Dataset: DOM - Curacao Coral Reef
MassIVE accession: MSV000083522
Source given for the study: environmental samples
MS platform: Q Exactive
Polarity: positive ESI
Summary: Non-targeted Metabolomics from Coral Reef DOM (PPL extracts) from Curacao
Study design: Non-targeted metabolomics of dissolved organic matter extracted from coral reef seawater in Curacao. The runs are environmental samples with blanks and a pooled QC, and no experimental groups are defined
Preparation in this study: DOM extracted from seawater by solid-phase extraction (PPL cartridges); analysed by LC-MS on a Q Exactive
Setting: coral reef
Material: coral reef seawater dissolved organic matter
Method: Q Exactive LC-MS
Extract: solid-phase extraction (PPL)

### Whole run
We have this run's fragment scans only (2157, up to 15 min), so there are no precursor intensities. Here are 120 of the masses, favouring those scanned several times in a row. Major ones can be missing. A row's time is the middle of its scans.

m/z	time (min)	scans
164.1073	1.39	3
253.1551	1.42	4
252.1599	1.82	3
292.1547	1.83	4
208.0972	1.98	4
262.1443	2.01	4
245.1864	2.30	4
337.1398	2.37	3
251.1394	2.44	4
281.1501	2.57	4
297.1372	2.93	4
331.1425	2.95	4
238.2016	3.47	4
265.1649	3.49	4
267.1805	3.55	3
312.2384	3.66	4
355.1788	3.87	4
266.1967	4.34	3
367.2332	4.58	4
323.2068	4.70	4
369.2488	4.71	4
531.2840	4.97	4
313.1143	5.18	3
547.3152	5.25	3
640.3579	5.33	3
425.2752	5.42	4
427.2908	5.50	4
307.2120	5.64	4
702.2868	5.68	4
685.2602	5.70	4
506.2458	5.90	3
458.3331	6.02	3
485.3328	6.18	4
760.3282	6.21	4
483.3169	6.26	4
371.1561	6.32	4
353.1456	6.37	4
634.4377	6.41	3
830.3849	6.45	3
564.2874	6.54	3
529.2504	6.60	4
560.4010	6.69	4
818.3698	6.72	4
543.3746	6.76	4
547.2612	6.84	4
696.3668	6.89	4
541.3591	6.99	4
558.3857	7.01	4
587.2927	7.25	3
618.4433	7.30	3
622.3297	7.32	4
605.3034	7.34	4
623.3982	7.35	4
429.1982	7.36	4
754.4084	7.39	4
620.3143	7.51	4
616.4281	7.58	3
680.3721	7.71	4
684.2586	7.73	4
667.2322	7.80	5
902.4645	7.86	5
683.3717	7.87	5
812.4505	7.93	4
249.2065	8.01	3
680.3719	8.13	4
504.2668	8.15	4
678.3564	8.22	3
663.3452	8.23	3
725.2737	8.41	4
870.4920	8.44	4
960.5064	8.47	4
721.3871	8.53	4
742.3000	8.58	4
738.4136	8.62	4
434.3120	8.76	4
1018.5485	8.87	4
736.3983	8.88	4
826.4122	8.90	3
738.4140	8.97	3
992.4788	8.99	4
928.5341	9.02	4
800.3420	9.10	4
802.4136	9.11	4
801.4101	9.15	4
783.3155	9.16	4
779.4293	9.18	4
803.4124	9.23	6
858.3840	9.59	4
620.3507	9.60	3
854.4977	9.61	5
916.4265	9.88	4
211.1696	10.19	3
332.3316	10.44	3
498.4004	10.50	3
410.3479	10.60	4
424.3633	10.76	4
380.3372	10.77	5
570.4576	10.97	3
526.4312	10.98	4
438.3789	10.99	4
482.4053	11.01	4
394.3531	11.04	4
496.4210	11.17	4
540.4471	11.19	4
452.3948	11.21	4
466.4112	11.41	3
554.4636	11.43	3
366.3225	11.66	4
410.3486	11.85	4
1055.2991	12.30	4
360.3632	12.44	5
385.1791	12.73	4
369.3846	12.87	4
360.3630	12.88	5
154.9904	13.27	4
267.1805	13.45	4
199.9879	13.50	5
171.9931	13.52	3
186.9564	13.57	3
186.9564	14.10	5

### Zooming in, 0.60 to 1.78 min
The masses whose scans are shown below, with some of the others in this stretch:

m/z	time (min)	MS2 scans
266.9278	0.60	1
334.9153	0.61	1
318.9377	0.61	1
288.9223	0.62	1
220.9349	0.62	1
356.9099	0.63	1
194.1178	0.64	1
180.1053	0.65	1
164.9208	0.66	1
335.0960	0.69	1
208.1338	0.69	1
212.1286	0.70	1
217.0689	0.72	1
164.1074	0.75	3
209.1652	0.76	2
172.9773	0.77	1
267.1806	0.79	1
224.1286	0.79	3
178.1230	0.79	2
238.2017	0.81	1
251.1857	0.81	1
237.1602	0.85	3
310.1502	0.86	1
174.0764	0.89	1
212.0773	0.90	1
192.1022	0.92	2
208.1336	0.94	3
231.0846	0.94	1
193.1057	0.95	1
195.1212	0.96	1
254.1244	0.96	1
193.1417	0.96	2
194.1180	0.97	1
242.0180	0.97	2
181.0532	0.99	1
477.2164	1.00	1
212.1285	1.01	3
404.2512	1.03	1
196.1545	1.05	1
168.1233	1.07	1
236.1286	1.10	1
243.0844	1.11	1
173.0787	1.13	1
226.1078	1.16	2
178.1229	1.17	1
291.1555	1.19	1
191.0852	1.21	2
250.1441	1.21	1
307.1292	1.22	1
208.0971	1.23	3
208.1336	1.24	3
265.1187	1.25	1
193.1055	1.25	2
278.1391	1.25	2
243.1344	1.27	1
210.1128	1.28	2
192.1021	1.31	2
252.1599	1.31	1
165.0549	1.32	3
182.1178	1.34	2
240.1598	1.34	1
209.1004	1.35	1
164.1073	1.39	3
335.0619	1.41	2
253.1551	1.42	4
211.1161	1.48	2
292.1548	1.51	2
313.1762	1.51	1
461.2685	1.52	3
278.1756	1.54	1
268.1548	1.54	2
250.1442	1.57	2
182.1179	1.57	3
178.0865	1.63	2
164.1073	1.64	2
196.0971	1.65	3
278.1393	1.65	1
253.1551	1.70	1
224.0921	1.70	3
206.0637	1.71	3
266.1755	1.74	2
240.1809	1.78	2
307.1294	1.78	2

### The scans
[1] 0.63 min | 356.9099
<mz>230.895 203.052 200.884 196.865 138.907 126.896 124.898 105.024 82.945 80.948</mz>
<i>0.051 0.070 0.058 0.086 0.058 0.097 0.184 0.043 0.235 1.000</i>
Reads as inorganic or metal-containing ion. Estimated probability 0.80.

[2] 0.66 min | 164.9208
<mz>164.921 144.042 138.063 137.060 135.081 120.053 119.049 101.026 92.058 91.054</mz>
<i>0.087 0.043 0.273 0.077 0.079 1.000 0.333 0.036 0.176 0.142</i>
No confident match or formula.

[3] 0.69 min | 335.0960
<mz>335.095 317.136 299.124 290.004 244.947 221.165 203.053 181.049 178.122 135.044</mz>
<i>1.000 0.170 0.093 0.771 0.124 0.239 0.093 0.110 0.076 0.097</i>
Reads as calcium adduct ion (CaC11H23N2O5S+). Estimated probability 0.56.

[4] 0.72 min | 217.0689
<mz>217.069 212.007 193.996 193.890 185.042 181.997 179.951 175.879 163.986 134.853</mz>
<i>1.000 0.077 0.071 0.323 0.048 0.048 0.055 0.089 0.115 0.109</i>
Precursor loses CH4O to 185.042. Ion formula probably C7H14NaO6+. This scan alone may not settle the call.

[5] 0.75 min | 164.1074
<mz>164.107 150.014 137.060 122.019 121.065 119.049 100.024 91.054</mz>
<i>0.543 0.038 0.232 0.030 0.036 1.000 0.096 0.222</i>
Precursor loses C2H7N to 119.049. Ion formula probably C10H14NO+. The call may need more than this one scan. Estimated probability 0.84.
Ranked candidates for C10H15NO2 [M+H-H2O]+:
  N,N-Dimethyldopamine, CN(C)CCc1ccc(O)c(O)c1: 15%
  other: 85%

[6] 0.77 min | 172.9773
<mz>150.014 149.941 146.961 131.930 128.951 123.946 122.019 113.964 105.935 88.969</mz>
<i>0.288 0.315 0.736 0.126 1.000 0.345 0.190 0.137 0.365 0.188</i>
Reads as inorganic or metal-containing ion. Estimated probability 0.80.

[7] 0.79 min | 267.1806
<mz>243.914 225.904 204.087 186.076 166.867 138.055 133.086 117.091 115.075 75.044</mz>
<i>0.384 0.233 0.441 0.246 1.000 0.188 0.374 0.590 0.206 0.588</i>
Ion formula probably C12H27O6+. The call may need more than this one scan. Much of the strong signal is not assigned to this ion.

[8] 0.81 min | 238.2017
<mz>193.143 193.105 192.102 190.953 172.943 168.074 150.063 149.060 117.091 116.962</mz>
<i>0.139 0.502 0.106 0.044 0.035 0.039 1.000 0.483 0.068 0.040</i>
Precursor loses C2H7N to 193.143.

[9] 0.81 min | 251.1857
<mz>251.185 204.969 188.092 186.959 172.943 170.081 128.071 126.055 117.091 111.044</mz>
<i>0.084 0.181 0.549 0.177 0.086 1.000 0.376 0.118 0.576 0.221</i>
Ion formula probably C12H27O5+. The call may need more than this one scan. Much of the strong signal is not assigned to this ion.

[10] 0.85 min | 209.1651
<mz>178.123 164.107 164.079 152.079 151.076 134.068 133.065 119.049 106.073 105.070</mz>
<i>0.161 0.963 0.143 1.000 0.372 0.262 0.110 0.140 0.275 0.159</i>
Precursor loses CH5N to 178.123, C2H7N to 164.107. Ion C12H21N2O+, likely [M+H]+ of C12H20N2O; structure open. Much of the strong signal is not assigned to this ion.

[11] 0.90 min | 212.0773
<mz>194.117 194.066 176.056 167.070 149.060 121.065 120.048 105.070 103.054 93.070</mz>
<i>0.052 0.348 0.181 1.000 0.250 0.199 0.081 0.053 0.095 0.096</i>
Precursor loses H2O to 194.066, 2 H2O to 176.056.

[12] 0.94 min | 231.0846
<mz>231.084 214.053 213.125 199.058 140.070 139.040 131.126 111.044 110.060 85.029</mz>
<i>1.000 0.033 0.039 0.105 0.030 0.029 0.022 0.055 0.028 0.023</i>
Precursor loses CH4O to 199.058. Ion C8H16NaO6+, likely [M+Na]+ of C8H16O6; structure open. This scan alone may not settle the call. Estimated probability 0.79.

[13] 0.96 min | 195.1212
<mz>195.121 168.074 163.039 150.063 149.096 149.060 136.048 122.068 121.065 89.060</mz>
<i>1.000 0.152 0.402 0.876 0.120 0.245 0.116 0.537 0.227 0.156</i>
Precursor loses C2H7N to 150.063, C3H9N to 136.048. Composition C11H16NO2+; not identified further. The selected precursor is its M+1 isotope peak.

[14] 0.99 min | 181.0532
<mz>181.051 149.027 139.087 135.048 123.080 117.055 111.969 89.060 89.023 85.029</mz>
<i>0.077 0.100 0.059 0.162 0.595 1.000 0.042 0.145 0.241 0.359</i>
Precursor loses CH2O2 to 135.048. Ion C6H13O4S+, likely [M+H]+ of C6H12O4S; structure open. Estimated probability 0.89.

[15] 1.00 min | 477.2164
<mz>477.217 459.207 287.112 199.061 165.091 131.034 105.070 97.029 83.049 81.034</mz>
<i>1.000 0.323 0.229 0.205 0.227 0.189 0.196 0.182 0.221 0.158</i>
Fragments with one fitting formula: 165.091 C10H13O2+, 105.070 C8H9+, 97.029 C5H5O2+, 83.049 C5H7O+, 81.034 C5H5O+. Candidate ion formulas, none certain: C22H39O7P2+, score 0.61; C22H37O9S+, score 0.13. If right, neutral C22H38O7P2, [M+H]+.

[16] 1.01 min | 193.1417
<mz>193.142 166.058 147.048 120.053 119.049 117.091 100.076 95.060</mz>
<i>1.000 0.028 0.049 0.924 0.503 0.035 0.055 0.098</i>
Composition C12H18NO+; not identified further. The selected precursor is its M+1 isotope peak.

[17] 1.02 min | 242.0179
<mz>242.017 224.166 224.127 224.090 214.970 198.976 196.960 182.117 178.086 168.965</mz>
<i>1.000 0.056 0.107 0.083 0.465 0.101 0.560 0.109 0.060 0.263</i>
Precursor loses C2H7N to 196.960. Ion formula probably C10H13BrNO+. Estimated probability 0.69.
Ranked candidates for C10H14BrNO2 [M+H-H2O]+:
  CN(C)Cc1cc(Br)cc(CO)c1O (in silico): 12%
  other: 88%

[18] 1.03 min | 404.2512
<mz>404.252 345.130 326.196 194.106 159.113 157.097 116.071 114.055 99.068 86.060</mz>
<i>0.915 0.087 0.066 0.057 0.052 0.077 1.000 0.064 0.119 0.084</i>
Fragments with one fitting formula: 159.113 C7H15N2O2+, 157.097 C7H13N2O2+, 116.071 C5H10NO2+, 114.055 C5H8NO2+, 86.060 C4H8NO+. Candidate ion formulas, none certain: C17H34N5O6+, score 0.74. If right, neutral C17H33N5O6, [M+H]+.

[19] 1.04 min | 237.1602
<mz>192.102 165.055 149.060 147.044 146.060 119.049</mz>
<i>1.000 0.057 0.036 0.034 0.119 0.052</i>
Precursor loses C2H7N to 192.102. Ion formula probably C13H21N2O2+. Estimated probability 0.85.
Ranked candidates for C13H20N2O2 [M+H]+:
  3,5-bis[(dimethylamino)methyl]-4-hydroxybenzaldehyde, CN(C)Cc1cc(C=O)cc(CN(C)C)c1O: 17%
  3,5-bis[(dimethylamino)methyl]-2-hydroxybenzaldehyde, CN(C)Cc1cc(C=O)c(O)c(CN(C)C)c1: 3%
  other: 80%

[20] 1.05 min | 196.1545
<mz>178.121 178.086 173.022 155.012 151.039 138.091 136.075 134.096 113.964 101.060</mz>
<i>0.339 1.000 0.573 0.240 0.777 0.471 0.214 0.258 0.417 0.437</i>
Ion formula probably C8H22NO4+. This scan alone may not settle the call.

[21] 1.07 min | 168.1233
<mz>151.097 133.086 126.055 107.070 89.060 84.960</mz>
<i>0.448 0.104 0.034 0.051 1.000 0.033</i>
Precursor loses NH3 to 151.097, H2O + NH3 to 133.086. Likely Triethylene glycol, OCCOCCOCCO (C6H14O4, [M+NH4]+). Estimated probability 0.80. Likely class: Organooxygen compounds.
Ranked candidates for C6H14O4 [M+NH4]+:
  Triethylene glycol, OCCOCCOCCO: 80%
  other: 20%

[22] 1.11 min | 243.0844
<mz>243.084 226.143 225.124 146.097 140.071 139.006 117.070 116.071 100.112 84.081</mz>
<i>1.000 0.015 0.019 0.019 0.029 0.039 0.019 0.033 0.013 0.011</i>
Fragments with one fitting formula: 140.071 C7H10NO2+, 117.070 C9H9+, 84.081 C5H10N+.

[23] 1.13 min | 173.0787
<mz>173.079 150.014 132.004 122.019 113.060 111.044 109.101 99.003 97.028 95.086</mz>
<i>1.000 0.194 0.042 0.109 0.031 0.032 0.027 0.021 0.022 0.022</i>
Appears at about the same time as scan 21, and the two masses fit one molecule, C6H14O4, as [M+NH4]+ there and [M+Na]+ here. So this ion is probably C6H14NaO4+.

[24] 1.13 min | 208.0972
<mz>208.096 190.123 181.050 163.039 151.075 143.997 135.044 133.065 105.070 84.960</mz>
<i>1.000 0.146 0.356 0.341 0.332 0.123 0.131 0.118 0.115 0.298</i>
Precursor loses C2H7N to 163.039, C2H5NO2 to 133.065. Composition C11H14NO3+; not identified further. Estimated probability 0.99.

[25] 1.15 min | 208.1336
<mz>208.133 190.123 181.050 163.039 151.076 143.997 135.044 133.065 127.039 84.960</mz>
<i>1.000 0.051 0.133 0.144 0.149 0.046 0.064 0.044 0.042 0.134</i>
Precursor loses H2O to 190.123. Composition C12H18NO2+; not identified further.

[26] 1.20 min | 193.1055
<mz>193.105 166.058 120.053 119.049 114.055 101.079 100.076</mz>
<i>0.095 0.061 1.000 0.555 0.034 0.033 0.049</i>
Composition C11H14NO2+; not identified further. The selected precursor is its M+1 isotope peak.

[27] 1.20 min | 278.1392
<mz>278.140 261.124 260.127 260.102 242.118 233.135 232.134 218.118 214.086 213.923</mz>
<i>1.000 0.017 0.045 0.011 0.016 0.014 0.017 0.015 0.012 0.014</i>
Precursor loses 2 H2O to 242.118, CH2O2 to 232.134, C2H4O2 to 218.118. Ion formula probably C15H20NO4+.

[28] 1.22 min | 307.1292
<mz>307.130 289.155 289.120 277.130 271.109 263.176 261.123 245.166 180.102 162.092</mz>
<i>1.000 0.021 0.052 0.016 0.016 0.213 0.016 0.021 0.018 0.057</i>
Ion formula probably C15H19N2O5+.

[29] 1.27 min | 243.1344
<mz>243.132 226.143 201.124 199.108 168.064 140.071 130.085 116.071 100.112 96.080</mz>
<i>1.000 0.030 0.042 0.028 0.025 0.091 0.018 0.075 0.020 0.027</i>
Precursor loses C2H2O to 201.124. Fragments with one fitting formula: 140.071 C7H10NO2+, 116.071 C5H10NO2+, 100.112 C6H14N+, 96.080 C6H10N+. Candidate ion formulas, none certain: C11H19N2O4+, score 0.88. If right, neutral C11H18N2O4, [M+H]+.

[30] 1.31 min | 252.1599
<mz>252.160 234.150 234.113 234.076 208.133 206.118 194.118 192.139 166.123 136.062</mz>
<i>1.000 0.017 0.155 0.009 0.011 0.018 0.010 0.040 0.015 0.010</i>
Precursor loses H2O to 234.150, C2H6O to 206.118, C2H4O2 to 192.139. Ion formula probably C14H22NO3+.

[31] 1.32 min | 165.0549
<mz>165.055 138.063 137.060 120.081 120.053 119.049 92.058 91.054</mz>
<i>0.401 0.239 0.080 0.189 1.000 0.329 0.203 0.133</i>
Precursor loses CH2O2 to 119.049, C2H2O3 to 91.054. Fragments with one fitting formula: 91.054 C7H7+.

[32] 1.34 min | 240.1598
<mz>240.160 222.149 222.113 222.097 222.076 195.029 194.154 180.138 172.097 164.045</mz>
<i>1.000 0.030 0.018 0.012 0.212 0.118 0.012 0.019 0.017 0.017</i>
Precursor loses H2O to 222.149. Ion formula probably C13H22NO3+. This scan alone may not settle the call.

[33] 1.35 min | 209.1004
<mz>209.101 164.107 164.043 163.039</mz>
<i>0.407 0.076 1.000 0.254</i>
Precursor loses C2H7N to 164.043. Composition C11H14NO3+; not identified further. The selected precursor is its M+1 isotope peak.

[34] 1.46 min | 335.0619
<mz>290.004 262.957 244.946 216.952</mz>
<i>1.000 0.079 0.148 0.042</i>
Precursor loses C2H7N to 290.004. Candidate ion formulas, none certain: C16H16ClN2O2S+, score 0.84. If right, neutral C16H15ClN2O2S, [M+H]+.

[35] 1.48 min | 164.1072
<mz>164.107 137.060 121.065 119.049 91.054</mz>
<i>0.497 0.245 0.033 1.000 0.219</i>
Composition C10H14NO+; not identified further. Estimated probability 1.00.
Ranked candidates for C10H15NO2 [M+H-H2O]+:
  N,N-Dimethyldopamine, CN(C)CCc1ccc(O)c(O)c1: 20%
  other: 80%

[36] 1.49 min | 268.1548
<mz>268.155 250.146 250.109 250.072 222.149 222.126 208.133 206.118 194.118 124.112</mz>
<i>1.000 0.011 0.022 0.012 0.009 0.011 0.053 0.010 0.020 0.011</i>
Composition C14H22NO4+; not identified further. Estimated probability 0.98.

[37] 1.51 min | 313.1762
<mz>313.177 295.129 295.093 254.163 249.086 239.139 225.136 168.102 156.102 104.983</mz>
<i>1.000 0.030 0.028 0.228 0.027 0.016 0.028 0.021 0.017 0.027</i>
Ion formula probably C15H25N2O5+. Estimated probability 0.75.

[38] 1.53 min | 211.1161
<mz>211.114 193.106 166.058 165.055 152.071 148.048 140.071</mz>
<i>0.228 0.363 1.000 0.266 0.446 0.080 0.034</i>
Precursor loses H2O to 193.106, C2H7N to 166.058. Composition C11H16NO3+; not identified further. The selected precursor is its M+1 isotope peak.

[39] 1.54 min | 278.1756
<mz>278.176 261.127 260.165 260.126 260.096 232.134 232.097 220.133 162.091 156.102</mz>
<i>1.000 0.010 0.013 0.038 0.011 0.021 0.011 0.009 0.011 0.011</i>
Precursor loses H2O to 260.165, C2H6O to 232.134. Ion formula probably C16H24NO3+.

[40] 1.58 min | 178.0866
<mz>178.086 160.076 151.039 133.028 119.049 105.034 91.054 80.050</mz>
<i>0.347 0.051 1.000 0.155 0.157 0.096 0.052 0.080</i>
Precursor loses C2H7N to 133.028. Ion formula probably C10H12NO2+.

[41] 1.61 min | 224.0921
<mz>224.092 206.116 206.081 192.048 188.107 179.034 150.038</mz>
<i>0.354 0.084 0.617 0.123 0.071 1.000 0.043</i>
Composition C11H14NO4+; not identified further. Estimated probability 1.00.

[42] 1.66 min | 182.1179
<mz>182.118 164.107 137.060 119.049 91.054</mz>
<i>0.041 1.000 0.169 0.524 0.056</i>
Ion C10H16NO2+, likely [M+H]+ of C10H15NO2; structure open. Estimated probability 0.99.
Ranked candidates for C10H15NO2 [M+H]+:
  Etilefrine, CCNCC(O)c1cccc(O)c1: 29%
  other: 71%

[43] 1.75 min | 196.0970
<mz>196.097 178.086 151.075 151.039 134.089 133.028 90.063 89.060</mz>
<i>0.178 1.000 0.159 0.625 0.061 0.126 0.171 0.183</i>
Composition C10H14NO3+; not identified further. Estimated probability 0.99.

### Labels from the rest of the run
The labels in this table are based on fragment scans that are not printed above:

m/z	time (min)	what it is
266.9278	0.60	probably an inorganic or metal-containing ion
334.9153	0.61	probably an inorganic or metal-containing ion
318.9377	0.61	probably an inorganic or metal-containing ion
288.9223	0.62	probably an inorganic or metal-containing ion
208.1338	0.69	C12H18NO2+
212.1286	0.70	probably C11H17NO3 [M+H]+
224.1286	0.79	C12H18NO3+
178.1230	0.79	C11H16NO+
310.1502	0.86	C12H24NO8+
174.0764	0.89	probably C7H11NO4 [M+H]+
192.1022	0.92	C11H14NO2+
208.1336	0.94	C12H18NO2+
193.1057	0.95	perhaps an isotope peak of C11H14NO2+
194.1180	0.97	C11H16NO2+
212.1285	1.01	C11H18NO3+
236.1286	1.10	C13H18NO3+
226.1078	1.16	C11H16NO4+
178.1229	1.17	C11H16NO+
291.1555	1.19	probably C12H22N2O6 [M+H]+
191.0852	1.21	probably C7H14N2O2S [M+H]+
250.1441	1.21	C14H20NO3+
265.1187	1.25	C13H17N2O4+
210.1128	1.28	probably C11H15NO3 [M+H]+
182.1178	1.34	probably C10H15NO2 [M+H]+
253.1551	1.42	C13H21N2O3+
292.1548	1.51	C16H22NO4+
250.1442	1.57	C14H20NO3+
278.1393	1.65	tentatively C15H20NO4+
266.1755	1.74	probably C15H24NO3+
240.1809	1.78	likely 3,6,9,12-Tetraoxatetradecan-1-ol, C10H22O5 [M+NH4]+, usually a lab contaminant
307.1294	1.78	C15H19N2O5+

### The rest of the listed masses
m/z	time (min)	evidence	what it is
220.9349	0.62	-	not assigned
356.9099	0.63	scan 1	probably an inorganic or metal-containing ion
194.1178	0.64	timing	probably [M+H-H2O]+ of the molecule that gives 212.1286 (C11H17NO3)
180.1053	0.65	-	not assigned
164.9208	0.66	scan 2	not assigned
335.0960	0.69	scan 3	probably a calcium adduct ion
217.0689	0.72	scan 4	tentatively C7H14NaO6+
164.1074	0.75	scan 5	tentatively C10H14NO+
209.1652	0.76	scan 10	probably C12H20N2O [M+H]+ (the spectrum may be mixed)
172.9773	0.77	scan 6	probably an inorganic or metal-containing ion
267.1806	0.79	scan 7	tentatively C12H27O6+ (the spectrum may be mixed)
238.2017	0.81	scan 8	not assigned
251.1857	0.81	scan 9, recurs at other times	tentatively C12H27O5+ (the spectrum may be mixed) (perhaps background, or a peak's tail)
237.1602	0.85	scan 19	tentatively C13H21N2O2+
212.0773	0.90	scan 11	not assigned
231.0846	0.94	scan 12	probably C8H16O6 [M+Na]+
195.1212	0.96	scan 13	perhaps an isotope peak of C11H16NO2+
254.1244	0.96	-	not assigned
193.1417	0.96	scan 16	perhaps an isotope peak of C12H18NO+
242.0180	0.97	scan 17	tentatively C10H13BrNO+
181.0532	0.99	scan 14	probably C6H12O4S [M+H]+
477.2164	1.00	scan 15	not assigned
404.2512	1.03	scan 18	not assigned
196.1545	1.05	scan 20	tentatively C8H22NO4+
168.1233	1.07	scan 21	likely Triethylene glycol, C6H14O4 [M+NH4]+, usually a lab contaminant
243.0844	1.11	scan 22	not assigned
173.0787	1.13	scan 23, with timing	probably [M+Na]+ of the molecule that gives 168.1233 (likely Triethylene glycol), usually a lab contaminant
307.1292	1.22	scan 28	tentatively C15H19N2O5+
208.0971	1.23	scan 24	C11H14NO3+
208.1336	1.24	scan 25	probably C12H18NO2+
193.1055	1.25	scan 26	perhaps an isotope peak of C11H14NO2+
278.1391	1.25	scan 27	tentatively C15H20NO4+
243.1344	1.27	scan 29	not assigned
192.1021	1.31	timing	probably [M+H-H2O]+ of the molecule that gives 210.1128 (C11H15NO3)
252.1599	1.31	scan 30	tentatively C14H22NO3+
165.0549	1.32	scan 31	not assigned
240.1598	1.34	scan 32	tentatively C13H22NO3+
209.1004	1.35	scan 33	perhaps an isotope peak of C11H14NO3+
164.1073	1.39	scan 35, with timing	probably [M+H-H2O]+ of the molecule that gives 182.1178 (C10H15NO2)
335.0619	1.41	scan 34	not assigned
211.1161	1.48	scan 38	perhaps an isotope peak of C11H16NO3+
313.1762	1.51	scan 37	tentatively C15H25N2O5+
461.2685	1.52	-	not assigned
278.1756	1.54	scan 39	tentatively C16H24NO3+
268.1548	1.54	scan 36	C14H22NO4+
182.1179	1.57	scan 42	probably C10H15NO2 [M+H]+
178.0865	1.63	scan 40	tentatively C10H12NO2+
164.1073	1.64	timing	probably [M+H-H2O]+ of the molecule that gives 182.1179 (C10H15NO2)
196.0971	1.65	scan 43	C10H14NO3+
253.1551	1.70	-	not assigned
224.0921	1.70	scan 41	C11H14NO4+
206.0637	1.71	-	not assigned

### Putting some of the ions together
- At 0.70 min, 2 masses probably come from one molecule, C11H17NO3: 212.1286 [M+H]+ and 194.1178 [M+H-H2O]+.
- At 1.07 min, 2 masses probably come from one molecule, likely Triethylene glycol (C6H14O4), usually a lab contaminant: 168.1233 [M+NH4]+ and 173.0787 [M+Na]+.
- At 1.28 min, 2 masses probably come from one molecule, C11H15NO3: 210.1128 [M+H]+ and 192.1021 [M+H-H2O]+.
- At 1.34 min, 2 masses probably come from one molecule, C10H15NO2: 182.1178 [M+H]+ and 164.1073 [M+H-H2O]+.
- At 1.57 min, 2 masses probably come from one molecule, C10H15NO2: 182.1179 [M+H]+ and 164.1073 [M+H-H2O]+.